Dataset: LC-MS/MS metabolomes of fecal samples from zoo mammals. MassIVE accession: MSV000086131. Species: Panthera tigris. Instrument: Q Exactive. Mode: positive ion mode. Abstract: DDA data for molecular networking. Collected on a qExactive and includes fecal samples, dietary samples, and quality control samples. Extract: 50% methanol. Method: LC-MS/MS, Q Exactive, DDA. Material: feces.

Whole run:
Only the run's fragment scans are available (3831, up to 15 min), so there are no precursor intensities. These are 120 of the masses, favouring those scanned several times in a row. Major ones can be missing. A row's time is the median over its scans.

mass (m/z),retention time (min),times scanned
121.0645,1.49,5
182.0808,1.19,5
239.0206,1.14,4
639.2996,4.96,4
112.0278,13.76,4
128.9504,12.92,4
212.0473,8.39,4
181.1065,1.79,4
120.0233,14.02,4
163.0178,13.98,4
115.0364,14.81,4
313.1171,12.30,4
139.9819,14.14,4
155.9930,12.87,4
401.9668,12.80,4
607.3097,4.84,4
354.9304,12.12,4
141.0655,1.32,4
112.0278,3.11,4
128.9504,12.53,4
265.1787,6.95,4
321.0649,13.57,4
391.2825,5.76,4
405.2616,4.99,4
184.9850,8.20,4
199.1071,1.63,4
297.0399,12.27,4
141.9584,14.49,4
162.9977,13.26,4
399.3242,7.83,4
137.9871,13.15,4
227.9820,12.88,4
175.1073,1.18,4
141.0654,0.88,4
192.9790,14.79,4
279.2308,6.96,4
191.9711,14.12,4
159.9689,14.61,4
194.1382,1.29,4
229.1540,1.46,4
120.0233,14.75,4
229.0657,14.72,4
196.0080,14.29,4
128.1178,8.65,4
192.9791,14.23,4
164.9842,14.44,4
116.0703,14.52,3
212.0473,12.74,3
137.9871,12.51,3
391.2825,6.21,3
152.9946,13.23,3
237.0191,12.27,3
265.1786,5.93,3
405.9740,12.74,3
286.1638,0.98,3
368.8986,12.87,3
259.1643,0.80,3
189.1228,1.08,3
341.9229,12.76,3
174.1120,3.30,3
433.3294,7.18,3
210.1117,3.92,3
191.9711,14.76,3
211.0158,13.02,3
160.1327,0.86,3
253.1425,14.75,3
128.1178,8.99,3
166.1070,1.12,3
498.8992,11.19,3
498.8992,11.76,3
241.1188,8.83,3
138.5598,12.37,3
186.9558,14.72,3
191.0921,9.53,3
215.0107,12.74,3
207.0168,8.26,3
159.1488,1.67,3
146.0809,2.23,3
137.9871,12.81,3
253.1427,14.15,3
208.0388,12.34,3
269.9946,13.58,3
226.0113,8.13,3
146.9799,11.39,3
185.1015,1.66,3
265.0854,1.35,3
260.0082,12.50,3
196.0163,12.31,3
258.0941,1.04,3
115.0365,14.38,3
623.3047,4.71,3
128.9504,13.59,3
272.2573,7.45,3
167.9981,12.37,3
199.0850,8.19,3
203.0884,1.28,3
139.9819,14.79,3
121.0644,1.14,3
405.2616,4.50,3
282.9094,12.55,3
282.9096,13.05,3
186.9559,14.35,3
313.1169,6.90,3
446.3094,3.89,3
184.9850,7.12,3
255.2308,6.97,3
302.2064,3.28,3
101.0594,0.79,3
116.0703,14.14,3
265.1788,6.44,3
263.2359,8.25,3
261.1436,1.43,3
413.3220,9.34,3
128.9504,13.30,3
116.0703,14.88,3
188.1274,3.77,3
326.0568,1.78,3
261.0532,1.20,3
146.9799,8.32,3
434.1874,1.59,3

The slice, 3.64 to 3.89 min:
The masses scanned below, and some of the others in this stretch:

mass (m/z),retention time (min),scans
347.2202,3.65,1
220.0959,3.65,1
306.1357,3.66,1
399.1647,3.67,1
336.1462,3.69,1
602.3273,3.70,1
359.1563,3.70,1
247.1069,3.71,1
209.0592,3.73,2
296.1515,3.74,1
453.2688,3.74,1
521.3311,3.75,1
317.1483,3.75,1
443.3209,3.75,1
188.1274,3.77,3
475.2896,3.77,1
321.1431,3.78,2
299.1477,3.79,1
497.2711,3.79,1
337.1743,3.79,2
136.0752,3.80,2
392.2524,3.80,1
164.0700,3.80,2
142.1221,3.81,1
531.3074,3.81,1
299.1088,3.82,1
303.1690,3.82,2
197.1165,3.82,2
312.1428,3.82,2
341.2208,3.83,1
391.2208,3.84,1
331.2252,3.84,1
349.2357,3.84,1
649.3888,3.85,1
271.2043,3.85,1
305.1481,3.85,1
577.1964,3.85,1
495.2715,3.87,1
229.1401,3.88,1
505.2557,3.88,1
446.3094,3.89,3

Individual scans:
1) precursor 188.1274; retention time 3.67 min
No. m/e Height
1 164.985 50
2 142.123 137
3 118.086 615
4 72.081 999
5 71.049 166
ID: C9H18NO3+; most likely C9H17NO3 as [M+H]+. No structure assigned. Class: Carboxylic acids and derivatives.
Annotated peaks:
142.123 C8H16NO+
118.086 C5H12NO2+
72.081 C4H10N+
71.049 C4H7O+
Structure candidates for C9H17NO3 [M+H]+, most likely first:
0.06 2-(butanoylamino)pentanoic acid, CCCC(=O)NC(CCC)C(=O)O
0.06 3-methyl-2-(2-methylpropanoylamino)butanoic acid, CC(C)C(=O)NC(C(=O)O)C(C)C
0.04 Val-C4:0, CCCC(=O)NC(C(=O)O)C(C)C (in silico)
0.84 none of these

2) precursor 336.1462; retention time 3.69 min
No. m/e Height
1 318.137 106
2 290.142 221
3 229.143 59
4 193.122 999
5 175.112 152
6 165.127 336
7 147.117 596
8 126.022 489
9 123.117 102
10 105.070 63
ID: Tentative composition C14H26NO6S+.
Annotated peaks:
318.137 C14H24NO5S+
290.142 C13H24NO4S+
229.143 C12H21O4+
193.122 C12H17O2+
175.112 C12H15O+
165.127 C11H17O+
147.117 C11H15+
126.022 C2H8NO3S+
123.117 C9H15+
105.070 C8H9+

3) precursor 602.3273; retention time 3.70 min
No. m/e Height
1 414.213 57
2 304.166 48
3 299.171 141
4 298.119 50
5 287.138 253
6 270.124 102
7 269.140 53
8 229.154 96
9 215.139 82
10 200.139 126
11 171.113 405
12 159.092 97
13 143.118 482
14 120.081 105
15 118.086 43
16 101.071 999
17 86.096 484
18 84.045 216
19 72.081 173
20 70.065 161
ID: C29H44N7O7+; most likely C29H43N7O7 as [M+H]+. No structure assigned.
Annotated peaks:
414.213 C21H28N5O4+
304.166 C16H22N3O3+
299.171 C13H23N4O4+
298.119 C16H16N3O3+
287.138 C14H17N5O2+•
270.124 C15H16N3O2+
269.140 C15H17N4O+
229.154 C11H21N2O3+
215.139 C10H19N2O3+
200.139 C9H18N3O2+
171.113 C8H15N2O2+
159.092 C10H11N2+
143.118 C7H15N2O+
120.081 C8H10N+
118.086 C5H12NO2+
101.071 C4H9N2O+
86.096 C5H12N+
84.045 C4H6NO+
72.081 C4H10N+
70.065 C4H8N+
Structure candidates for C29H43N7O7 [M+H]+, most likely first:
0.07 CC(C)CC(NC(=O)CN)C(=O)NC(CCC(N)=O)C(=O)NC(Cc1c[nH]c2ccccc12)C(=O)NC(C(=O)O)C(C)C (in silico)
0.05 CCC(C)C(NC(=O)CN)C(=O)NC(CCC(N)=O)C(=O)NC(Cc1c[nH]c2ccccc12)C(=O)NC(C(=O)O)C(C)C (in silico)
0.88 none of these

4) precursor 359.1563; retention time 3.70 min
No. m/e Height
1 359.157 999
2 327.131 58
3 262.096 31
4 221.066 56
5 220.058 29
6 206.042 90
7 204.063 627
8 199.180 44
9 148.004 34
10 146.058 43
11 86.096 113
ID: C17H24N2NaO5+; most likely C17H24N2O5 as [M+Na]+. No structure assigned.
Annotated peaks:
359.157 C17H24N2NaO5+ (precursor)
327.131 C16H20N2NaO4+
220.058 C9H11NNaO4+
206.042 C8H9NNaO4+
204.063 C9H11NNaO3+
146.058 C7H9NNaO+
86.096 C5H12N+

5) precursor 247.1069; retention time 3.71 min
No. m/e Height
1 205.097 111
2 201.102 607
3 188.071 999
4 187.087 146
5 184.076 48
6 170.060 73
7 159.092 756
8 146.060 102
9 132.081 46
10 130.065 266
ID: [M+H]+ of N-Acetyltryptophan (C13H14N2O3); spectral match. O=C(C)NC(Cc1c[nH]c2ccccc12)C(=O)O.
Annotated peaks:
205.097 C11H13N2O2+
201.102 C12H13N2O+
188.071 C11H10NO2+ (*C(Cc1c[nH]c2ccccc12)C(=O)O)
187.087 C11H11N2O+
184.076 C12H10NO+
170.060 C11H8NO+
159.092 C10H11N2+ tryptophan immonium
146.060 C9H8NO+
132.081 C9H10N+ (*Cc1c[nH]c2ccccc12)
130.065 C9H8N+ indolylmethyl (quinolinium)

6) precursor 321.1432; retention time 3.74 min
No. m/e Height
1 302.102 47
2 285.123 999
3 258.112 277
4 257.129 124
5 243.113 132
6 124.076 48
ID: C16H21N2O5+; most likely C16H20N2O5 as [M+H]+. No structure assigned.
Annotated peaks:
285.123 C16H17N2O3+
258.112 C15H16NO3+
257.129 C15H17N2O2+
243.113 C14H15N2O2+
124.076 C7H10NO+

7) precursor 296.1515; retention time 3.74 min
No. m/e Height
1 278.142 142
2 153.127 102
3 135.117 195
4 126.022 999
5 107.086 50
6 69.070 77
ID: C12H26NO5S+; most likely C12H25NO5S as [M+H]+. No structure assigned. Class: Fatty Acyls.
Annotated peaks:
278.142 C12H24NO4S+
153.127 C10H17O+
135.117 C10H15+
126.022 C2H8NO3S+
107.086 C8H11+
69.070 C5H9+

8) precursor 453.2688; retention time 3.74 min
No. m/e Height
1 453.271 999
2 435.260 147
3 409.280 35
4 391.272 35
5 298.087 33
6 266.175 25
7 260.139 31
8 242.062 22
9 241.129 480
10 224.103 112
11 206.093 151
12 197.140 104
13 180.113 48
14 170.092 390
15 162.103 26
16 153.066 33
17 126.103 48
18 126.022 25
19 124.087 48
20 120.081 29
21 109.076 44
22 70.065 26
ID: C22H37N4O6+; most likely C22H36N4O6 as [M+H]+. No structure assigned.
Annotated peaks:
453.271 C22H37N4O6+ (precursor)
435.260 C22H35N4O5+
409.280 C21H37N4O4+
266.175 C15H24NO3+
260.139 C14H18N3O2+
241.129 C10H17N4O3+
224.103 C10H14N3O3+
206.093 C10H12N3O2+
197.140 C9H17N4O+
180.113 C9H14N3O+
170.092 C7H12N3O2+
162.103 C9H12N3+
153.066 C7H9N2O2+
126.103 C6H12N3+
124.087 C6H10N3+
120.081 C8H10N+
109.076 C6H9N2+
70.065 C4H8N+
Structure candidates for C22H36N4O6 [M+H]+, most likely first:
0.22 Cn1cncc1CC(NC(=O)CCNC(=O)CCCCCCCCCCC(=O)O)C(=O)O (in silico)
0.78 none of these

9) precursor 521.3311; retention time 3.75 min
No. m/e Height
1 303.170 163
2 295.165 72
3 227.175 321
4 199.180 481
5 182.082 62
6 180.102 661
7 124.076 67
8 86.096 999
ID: C27H45N4O6+; most likely C27H44N4O6 as [M+H]+. No structure assigned.
Annotated peaks:
303.170 C17H23N2O3+
295.165 C15H23N2O4+
227.175 C12H23N2O2+
199.180 C11H23N2O+
182.082 C9H12NO3+
180.102 C10H14NO2+
124.076 C7H10NO+
86.096 C5H12N+

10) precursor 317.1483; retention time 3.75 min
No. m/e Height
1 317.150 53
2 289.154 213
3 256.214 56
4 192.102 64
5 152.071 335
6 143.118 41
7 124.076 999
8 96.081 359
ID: C17H21N2O4+; most likely C17H20N2O4 as [M+H]+. No structure assigned. Class: Carboxylic acids and derivatives.
Annotated peaks:
317.150 C17H21N2O4+ (precursor)
289.154 C16H21N2O3+
192.102 C11H14NO2+
152.071 C8H10NO2+
143.118 C7H15N2O+
124.076 C7H10NO+
96.081 C6H10N+

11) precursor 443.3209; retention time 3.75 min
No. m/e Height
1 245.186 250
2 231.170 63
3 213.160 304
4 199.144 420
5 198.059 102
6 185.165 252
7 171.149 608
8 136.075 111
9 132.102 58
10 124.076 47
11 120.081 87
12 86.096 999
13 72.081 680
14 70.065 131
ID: C22H43N4O5+; most likely C22H42N4O5 as [M+H]+. No structure assigned.
Annotated peaks:
245.186 C12H25N2O3+
231.170 C11H23N2O3+
213.160 C11H21N2O2+
199.144 C10H19N2O2+
185.165 C10H21N2O+
171.149 C9H19N2O+
136.075 C8H10NO+
132.102 C6H14NO2+
124.076 C7H10NO+
120.081 C8H10N+
86.096 C5H12N+
72.081 C4H10N+
70.065 C4H8N+

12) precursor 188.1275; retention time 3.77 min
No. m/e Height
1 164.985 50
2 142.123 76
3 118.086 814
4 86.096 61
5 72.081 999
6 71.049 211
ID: C9H18NO3+; most likely C9H17NO3 as [M+H]+. No structure assigned. Class: Carboxylic acids and derivatives.
Annotated peaks:
142.123 C8H16NO+
118.086 C5H12NO2+
86.096 C5H12N+
72.081 C4H10N+
71.049 C4H7O+
Structure candidates for C9H17NO3 [M+H]+, most likely first:
0.06 2-(butanoylamino)pentanoic acid, CCCC(=O)NC(CCC)C(=O)O
0.06 3-methyl-2-(2-methylpropanoylamino)butanoic acid, CC(C)C(=O)NC(C(=O)O)C(C)C
0.04 Val-C4:0, CCCC(=O)NC(C(=O)O)C(C)C (in silico)
0.84 none of these

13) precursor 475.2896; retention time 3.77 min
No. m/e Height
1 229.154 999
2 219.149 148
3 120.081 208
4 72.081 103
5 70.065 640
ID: The ion is C25H39N4O5+. Class: Polypeptides.
Annotated peaks:
229.154 C11H21N2O3+
219.149 C13H19N2O+
120.081 C8H10N+
72.081 C4H10N+
70.065 C4H8N+

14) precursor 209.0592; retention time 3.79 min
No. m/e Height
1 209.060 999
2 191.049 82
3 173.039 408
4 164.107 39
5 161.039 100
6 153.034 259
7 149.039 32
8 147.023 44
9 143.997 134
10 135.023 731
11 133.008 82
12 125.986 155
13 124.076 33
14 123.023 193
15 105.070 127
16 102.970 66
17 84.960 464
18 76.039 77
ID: Precursor loses H2O to 191.049, 2 H2O to 173.039. Fragments with one fitting formula: 105.070 C8H9+, 76.039 C2H6NO2+.

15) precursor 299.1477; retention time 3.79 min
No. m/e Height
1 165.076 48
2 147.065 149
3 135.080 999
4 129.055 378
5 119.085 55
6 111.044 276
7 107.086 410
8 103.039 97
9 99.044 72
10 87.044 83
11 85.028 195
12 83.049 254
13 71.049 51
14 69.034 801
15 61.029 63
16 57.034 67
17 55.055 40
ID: C15H23O6+; most likely C15H22O6 as [M+H]+. No structure assigned.
Annotated peaks:
165.076 C6H13O5+
147.065 C6H11O4+
135.080 C9H11O+
129.055 C6H9O3+
119.085 C9H11+
111.044 C6H7O2+
107.086 C8H11+
103.039 C4H7O3+
99.044 C5H7O2+
87.044 C4H7O2+
85.028 C4H5O2+
83.049 C5H7O+
71.049 C4H7O+
69.034 C4H5O+
61.029 C2H5O2+
57.034 C3H5O+
55.055 C4H7+
Structure candidates for C15H22O6 [M+H]+, most likely first:
0.14 Cc1ccc(C2OCC(O)C(C(O)C(O)CO)O2)cc1C
0.11 Cc1ccc(C2OC(CO)C(O)C(C(O)CO)O2)cc1C
0.05 Cc1ccc(C2OCC(O)C(C(O)C(O)CO)O2)c(C)c1
0.70 none of these

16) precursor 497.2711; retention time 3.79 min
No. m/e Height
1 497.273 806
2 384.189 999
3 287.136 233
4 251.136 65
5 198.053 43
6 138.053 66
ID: C25H38N4NaO5+; most likely C25H38N4O5 as [M+Na]+. No structure assigned.
Annotated peaks:
497.273 C25H38N4NaO5+ (precursor)
384.189 C19H27N3NaO4+
287.136 C14H20N2NaO3+
251.136 C11H20N2NaO3+
198.053 C10H9NNaO2+
138.053 C5H9NNaO2+
Structure candidates for C25H38N4O5 [M+Na]+, most likely first:
0.09 CC(C)CC(NC(=O)C1CCCN1C(=O)C(Cc1ccccc1)NC(=O)C(N)C(C)C)C(=O)O (in silico)
0.06 CCC(C)C(NC(=O)C1CCCN1C(=O)C(Cc1ccccc1)NC(=O)C(N)C(C)C)C(=O)O (in silico)
0.85 none of these

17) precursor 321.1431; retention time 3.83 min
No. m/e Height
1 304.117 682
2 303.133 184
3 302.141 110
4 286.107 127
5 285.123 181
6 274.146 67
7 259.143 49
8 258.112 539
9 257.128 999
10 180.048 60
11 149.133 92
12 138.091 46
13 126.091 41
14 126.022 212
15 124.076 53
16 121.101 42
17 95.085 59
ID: The ion is C16H21N2O5+.
Annotated peaks:
304.117 C16H18NO5+
303.133 C16H19N2O4+
286.107 C16H16NO4+
285.123 C16H17N2O3+
259.143 C15H19N2O2+
258.112 C15H16NO3+
257.128 C15H17N2O2+
149.133 C11H17+
138.091 C8H12NO+
126.091 C7H12NO+
124.076 C7H10NO+
121.101 C9H13+
95.085 C7H11+

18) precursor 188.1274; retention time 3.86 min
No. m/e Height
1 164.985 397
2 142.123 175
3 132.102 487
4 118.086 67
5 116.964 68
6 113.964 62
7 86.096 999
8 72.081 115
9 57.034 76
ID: C9H18NO3+; most likely C9H17NO3 as [M+H]+. No structure assigned. Class: Carboxylic acids and derivatives.
Annotated peaks:
142.123 C8H16NO+
132.102 C6H14NO2+
118.086 C5H12NO2+
86.096 C5H12N+
72.081 C4H10N+
57.034 C3H5O+

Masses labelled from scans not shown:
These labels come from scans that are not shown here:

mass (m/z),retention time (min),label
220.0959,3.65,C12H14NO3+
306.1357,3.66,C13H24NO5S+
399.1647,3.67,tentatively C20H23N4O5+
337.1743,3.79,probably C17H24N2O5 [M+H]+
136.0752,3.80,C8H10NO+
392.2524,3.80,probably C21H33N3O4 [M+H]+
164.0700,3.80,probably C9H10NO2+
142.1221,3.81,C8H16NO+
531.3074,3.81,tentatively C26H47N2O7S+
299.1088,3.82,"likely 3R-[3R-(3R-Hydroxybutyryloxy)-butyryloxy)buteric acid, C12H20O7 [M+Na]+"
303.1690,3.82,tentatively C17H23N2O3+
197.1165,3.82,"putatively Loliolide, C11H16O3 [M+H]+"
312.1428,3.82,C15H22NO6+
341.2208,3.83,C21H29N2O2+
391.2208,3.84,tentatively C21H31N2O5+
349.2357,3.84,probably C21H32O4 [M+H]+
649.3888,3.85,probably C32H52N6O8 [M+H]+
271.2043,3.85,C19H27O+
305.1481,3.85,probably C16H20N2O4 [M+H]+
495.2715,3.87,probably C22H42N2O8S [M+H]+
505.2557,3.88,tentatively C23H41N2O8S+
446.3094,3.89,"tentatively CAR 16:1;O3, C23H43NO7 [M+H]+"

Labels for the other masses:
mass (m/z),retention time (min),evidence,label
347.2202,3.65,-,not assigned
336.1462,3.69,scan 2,tentatively C14H26NO6S+
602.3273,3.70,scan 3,probably C29H43N7O7 [M+H]+
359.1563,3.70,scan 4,probably C17H24N2O5 [M+Na]+
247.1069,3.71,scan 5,"putatively N-Acetyltryptophan, C13H14N2O3 [M+H]+"
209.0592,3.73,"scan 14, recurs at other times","not assigned (perhaps background, or a peak's tail)"
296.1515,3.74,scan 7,probably C12H25NO5S [M+H]+
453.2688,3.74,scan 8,probably C22H36N4O6 [M+H]+
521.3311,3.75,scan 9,probably C27H44N4O6 [M+H]+
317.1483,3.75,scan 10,probably C17H20N2O4 [M+H]+
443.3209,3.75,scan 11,probably C22H42N4O5 [M+H]+
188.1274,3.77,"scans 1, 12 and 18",probably C9H17NO3 [M+H]+
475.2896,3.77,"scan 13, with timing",probably [M+H]+ of the molecule that gives 497.2711 (C25H38N4O5)
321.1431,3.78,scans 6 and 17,probably C16H20N2O5 [M+H]+
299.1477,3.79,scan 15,probably C15H22O6 [M+H]+
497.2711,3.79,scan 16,probably C25H38N4O5 [M+Na]+
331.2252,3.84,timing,probably [M+H-H2O]+ of the molecule that gives 349.2357 (C21H32O4)
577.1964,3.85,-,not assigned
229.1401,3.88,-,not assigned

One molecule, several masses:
- At 3.79 min, 2 masses probably come from one molecule, C25H38N4O5: 497.2711 [M+Na]+ and 475.2896 [M+H]+.
- At 3.84 min, 2 masses probably come from one molecule, C21H32O4: 349.2357 [M+H]+ and 331.2252 [M+H-H2O]+.